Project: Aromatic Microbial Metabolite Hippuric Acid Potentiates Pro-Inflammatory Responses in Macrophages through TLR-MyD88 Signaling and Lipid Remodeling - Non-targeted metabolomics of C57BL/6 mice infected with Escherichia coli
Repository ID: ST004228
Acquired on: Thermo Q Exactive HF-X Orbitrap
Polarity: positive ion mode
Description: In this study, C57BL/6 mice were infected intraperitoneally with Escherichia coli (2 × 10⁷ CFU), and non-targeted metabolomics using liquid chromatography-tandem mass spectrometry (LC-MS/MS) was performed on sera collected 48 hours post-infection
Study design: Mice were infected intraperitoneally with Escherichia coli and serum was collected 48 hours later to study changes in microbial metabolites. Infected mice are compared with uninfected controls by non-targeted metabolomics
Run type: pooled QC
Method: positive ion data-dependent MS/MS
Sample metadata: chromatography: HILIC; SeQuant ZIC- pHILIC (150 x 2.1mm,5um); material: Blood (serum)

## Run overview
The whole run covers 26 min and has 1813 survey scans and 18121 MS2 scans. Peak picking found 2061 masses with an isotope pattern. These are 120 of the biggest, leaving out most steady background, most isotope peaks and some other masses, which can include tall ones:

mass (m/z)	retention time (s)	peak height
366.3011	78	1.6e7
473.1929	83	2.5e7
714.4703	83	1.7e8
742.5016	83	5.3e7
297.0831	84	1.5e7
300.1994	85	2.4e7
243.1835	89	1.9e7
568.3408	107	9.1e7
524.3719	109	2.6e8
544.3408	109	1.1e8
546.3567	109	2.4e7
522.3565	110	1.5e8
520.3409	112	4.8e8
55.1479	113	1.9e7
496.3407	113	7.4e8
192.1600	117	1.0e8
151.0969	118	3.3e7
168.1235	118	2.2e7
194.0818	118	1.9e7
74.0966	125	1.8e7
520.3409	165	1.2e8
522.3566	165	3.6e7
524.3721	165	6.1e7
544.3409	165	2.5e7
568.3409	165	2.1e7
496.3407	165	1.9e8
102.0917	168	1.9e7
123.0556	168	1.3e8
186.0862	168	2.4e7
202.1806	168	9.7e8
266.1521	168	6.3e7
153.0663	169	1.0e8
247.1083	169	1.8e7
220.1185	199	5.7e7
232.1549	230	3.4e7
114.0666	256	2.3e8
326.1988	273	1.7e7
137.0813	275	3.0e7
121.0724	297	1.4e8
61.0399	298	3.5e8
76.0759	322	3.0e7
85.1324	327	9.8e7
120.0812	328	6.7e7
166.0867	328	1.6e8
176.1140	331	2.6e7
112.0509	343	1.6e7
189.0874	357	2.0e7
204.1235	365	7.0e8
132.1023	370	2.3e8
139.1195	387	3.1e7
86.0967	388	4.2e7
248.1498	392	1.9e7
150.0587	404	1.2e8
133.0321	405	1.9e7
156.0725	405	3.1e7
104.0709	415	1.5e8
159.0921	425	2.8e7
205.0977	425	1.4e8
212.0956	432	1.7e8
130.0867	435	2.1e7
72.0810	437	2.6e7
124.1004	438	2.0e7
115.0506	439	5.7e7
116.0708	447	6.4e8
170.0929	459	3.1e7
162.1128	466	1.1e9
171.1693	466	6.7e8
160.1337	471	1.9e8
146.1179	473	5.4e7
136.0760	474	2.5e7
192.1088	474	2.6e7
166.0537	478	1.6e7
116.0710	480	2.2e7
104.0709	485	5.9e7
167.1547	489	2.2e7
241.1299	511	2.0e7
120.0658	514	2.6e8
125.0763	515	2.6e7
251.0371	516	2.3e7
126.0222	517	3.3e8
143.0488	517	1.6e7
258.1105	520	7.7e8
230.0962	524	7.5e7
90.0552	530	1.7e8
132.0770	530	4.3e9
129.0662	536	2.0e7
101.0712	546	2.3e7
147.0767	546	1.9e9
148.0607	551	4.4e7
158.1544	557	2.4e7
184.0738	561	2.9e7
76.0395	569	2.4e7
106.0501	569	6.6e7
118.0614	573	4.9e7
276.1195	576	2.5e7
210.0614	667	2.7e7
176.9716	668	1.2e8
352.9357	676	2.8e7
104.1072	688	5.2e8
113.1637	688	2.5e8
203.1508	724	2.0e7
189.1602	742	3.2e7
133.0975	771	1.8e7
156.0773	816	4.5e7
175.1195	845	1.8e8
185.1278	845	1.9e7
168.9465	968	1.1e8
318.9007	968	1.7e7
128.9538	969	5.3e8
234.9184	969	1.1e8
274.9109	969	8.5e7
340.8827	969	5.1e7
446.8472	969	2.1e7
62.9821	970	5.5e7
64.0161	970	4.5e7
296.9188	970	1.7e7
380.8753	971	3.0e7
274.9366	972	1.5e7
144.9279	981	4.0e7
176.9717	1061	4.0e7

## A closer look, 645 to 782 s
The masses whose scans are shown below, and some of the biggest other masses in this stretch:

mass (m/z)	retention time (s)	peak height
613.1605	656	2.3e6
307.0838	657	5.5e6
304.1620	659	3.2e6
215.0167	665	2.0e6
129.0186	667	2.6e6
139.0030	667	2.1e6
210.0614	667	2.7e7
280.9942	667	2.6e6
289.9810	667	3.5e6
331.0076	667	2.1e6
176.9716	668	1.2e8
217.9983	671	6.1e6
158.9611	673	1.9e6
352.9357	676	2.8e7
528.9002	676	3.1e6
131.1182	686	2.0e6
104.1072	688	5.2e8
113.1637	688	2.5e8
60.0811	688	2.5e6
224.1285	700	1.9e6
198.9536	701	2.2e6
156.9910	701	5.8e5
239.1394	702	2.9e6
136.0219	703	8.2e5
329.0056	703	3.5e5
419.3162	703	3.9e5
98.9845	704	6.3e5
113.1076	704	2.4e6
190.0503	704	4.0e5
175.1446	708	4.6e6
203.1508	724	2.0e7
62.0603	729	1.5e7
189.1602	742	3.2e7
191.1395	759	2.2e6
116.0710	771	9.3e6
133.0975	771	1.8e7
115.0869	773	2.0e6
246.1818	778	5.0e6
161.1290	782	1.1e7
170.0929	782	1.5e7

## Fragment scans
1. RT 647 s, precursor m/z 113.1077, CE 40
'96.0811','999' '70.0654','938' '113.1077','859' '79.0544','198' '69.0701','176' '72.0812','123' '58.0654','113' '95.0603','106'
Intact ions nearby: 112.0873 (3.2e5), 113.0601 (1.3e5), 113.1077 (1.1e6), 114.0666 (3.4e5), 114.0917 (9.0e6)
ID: The ion is C6H13N2+.
Peak formulas, by exact mass:
- 113.1077 C6H13N2+ precursor
- 96.0811 C6H10N+ (NH3 lost)
- 72.0812 C4H10N+ (C2H3N lost)
- 70.0654 C4H8N+ (C2H5N lost)
- 69.0701 C5H9+ (CH4N2 lost)
- 58.0654 C3H8N+ (C3H5N lost)

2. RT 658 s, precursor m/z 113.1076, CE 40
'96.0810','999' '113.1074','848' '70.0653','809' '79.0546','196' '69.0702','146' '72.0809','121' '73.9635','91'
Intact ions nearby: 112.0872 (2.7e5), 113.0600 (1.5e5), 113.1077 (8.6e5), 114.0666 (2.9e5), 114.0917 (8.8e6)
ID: The ion is C6H13N2+.
Peak formulas, by exact mass:
- 113.1074 C6H13N2+ precursor
- 96.0810 C6H10N+ (NH3 lost)
- 72.0809 C4H10N+ (C2H3N lost)
- 70.0653 C4H8N+ (C2H5N lost)
- 69.0702 C5H9+ (CH4N2 lost)

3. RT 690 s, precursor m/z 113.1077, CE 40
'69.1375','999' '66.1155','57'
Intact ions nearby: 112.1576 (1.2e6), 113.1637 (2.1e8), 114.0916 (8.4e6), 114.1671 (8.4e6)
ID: Best ion formula, uncertain: C6H13N2+. Another ion of the same compound would help confirm this. The spectrum may be mixed.

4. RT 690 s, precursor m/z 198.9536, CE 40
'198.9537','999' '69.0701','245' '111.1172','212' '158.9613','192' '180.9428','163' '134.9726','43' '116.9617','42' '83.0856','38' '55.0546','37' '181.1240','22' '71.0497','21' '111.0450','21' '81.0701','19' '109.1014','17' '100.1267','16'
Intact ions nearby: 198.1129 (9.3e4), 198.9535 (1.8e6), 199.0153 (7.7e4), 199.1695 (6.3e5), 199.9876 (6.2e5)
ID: The ion is CH6NaO6P2+.

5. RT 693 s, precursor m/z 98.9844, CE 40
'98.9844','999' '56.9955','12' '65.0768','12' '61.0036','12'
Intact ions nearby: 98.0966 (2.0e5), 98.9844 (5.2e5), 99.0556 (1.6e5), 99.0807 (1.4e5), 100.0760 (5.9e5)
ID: Best ion formula, uncertain: H4O4P+. May be an in-source fragment.

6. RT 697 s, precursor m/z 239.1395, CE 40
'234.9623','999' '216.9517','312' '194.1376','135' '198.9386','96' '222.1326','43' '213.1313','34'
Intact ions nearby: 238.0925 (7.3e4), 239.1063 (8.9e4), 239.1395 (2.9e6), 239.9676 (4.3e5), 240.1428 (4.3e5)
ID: Best ion formula, uncertain: C12H19N2O3+. The call may need more than this one scan. Much of the strong signal is not assigned to this ion.

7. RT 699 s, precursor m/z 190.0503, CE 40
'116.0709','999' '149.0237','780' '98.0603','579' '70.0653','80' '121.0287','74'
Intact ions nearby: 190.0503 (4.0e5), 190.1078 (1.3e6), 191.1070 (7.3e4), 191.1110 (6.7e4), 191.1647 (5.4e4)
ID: Best ion formula, uncertain: C10H8NO3+. The spectrum may be mixed.

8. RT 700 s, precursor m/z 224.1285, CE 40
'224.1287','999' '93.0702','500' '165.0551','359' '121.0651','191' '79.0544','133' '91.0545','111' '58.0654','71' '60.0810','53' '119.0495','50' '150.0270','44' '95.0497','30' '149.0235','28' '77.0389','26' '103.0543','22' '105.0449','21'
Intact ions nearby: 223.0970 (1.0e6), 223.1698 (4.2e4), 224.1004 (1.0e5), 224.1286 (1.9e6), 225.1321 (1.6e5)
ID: The ion is C12H18NO3+.
Structure candidates for C12H18NO3 [M]+, most likely first:
- tyrosine betaine, C[N+](C)(C)C(Cc1ccc(O)cc1)C(=O)O 10%
- C[N+](C)(C)CC(OC(=O)O)c1ccccc1 (in silico) 5%
- something else 85%
Peak formulas, by exact mass:
- 224.1287 C12H18NO3+ precursor
- 165.0551 C9H9O3+ (C3H9N lost)
- 121.0651 C8H9O+ (C4H9NO2 lost)
- 119.0495 C8H7O+ (C4H11NO2 lost)
- 103.0543 C8H7+ (C4H11NO3 lost)
- 95.0497 C6H7O+ (C6H11NO2 lost)
- 93.0702 C7H9+ (C5H9NO3 lost)
- 91.0545 C7H7+ (C5H11NO3 lost)
- 79.0544 C6H7+ (C6H11NO3 lost)
- 77.0389 C6H5+ (C6H13NO3 lost)
- 60.0810 C3H10N+ (C9H8O3 lost)
- 58.0654 C3H8N+ (C9H10O3 lost)

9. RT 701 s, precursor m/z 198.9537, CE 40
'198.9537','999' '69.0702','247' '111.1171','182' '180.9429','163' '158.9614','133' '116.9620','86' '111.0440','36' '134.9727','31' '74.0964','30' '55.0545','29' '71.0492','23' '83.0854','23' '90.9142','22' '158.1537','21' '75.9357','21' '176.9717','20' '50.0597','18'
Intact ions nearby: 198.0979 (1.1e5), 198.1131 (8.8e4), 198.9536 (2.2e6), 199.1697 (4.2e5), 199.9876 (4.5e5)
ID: The ion is CH6NaO6P2+.

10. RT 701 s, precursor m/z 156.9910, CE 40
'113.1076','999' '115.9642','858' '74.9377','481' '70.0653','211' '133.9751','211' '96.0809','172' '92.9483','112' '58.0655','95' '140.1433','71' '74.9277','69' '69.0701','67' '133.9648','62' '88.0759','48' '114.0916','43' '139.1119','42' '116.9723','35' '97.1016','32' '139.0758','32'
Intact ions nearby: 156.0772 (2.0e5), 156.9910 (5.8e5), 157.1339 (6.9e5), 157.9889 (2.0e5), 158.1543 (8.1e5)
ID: Likely inorganic or metal-containing ion. A better scan would help confirm this. The spectrum may be mixed.

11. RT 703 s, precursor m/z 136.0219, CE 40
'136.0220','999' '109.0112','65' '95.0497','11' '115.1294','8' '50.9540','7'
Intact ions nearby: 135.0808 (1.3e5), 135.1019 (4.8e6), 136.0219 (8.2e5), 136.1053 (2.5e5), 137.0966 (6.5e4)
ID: The ion is C7H6NS+.
Peak formulas, by exact mass:
- 136.0220 C7H6NS+ precursor
- 109.0112 C6H5S+ (HCN lost)

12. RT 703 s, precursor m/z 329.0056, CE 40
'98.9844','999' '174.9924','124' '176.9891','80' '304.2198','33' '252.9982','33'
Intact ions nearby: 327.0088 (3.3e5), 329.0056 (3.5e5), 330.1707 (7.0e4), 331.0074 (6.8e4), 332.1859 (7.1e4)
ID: Best ion formula, uncertain: C9H19Cl3O4P+. What was isolated is the M+2 isotope of that ion.

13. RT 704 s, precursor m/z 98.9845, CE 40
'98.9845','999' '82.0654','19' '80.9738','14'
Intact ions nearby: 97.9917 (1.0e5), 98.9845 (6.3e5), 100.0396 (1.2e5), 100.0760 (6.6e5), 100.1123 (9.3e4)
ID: The ion is H4O4P+. May be an in-source fragment.

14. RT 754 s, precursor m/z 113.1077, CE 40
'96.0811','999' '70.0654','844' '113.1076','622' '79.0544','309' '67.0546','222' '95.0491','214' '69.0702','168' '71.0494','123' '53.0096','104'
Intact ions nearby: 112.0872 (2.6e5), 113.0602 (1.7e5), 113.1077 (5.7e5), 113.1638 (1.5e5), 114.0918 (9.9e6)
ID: The ion is C6H13N2+.
Peak formulas, by exact mass:
- 113.1076 C6H13N2+ precursor
- 96.0811 C6H10N+ (NH3 lost)
- 70.0654 C4H8N+ (C2H5N lost)
- 69.0702 C5H9+ (CH4N2 lost)
- 67.0546 C5H7+ (CH6N2 lost)

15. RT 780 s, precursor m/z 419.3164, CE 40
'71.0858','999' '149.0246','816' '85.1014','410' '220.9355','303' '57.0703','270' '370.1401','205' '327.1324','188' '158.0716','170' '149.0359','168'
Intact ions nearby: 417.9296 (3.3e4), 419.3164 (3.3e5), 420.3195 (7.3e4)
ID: C26H43O4+; most likely C26H42O4 as [M+H]+. No structure assigned. The call may need more than this one scan.
Peak formulas, by exact mass:
- 149.0246 C8H5O3+
- 85.1014 C6H13+
- 71.0858 C5H11+
- 57.0703 C4H9+

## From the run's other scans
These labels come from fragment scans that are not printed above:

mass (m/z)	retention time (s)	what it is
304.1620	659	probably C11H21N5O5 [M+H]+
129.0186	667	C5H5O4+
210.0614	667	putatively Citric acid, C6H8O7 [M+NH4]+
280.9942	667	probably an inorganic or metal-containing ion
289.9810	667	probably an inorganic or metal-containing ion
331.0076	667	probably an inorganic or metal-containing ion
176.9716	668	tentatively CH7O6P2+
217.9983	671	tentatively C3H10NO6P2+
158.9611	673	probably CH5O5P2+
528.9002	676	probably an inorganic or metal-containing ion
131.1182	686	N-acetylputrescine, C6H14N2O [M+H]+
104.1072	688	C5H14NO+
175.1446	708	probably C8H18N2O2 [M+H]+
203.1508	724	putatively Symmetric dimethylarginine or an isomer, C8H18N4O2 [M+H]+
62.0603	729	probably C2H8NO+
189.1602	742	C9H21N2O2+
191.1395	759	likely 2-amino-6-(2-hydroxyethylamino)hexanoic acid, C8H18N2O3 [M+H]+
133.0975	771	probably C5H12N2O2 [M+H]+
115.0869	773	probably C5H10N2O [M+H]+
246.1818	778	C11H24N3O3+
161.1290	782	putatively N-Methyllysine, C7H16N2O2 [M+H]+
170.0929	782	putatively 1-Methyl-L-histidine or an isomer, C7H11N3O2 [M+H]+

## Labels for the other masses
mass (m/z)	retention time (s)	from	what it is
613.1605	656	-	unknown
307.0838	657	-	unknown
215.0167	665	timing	probably [M+Na]+ of the molecule that gives 210.0614 (putatively Citric acid)
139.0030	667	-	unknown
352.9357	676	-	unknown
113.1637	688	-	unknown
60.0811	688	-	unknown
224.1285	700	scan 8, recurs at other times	C12H18NO3+ (perhaps background, or a peak's tail)
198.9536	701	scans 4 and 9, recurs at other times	probably CH6NaO6P2+ (perhaps background, or a peak's tail)
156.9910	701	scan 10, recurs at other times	probably an inorganic or metal-containing ion (perhaps background, or a peak's tail)
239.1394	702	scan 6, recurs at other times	tentatively C12H19N2O3+ (the spectrum may be mixed) (perhaps background, or a peak's tail)
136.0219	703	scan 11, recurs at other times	C7H6NS+ (perhaps background, or a peak's tail)
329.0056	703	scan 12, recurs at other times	perhaps an isotope peak of C9H19Cl3O4P+ (perhaps background, or a peak's tail)
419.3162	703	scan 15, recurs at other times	probably C26H42O4 [M+H]+ (perhaps background, or a peak's tail)
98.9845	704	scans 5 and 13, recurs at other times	tentatively H4O4P+ (perhaps background, or a peak's tail)
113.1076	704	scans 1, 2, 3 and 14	C6H13N2+
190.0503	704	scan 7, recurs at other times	tentatively C10H8NO3+ (the spectrum may be mixed) (perhaps background, or a peak's tail)
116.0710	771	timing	probably [M+H-NH3]+ of the molecule that gives 133.0975 (C5H12N2O2)

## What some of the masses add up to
- At 667 s, 2 masses probably come from one molecule, putatively Citric acid (C6H8O7): 210.0614 [M+NH4]+ and 215.0167 [M+Na]+.
- At 771 s, 2 masses probably come from one molecule, C5H12N2O2: 133.0975 [M+H]+ and 116.0710 [M+H-NH3]+.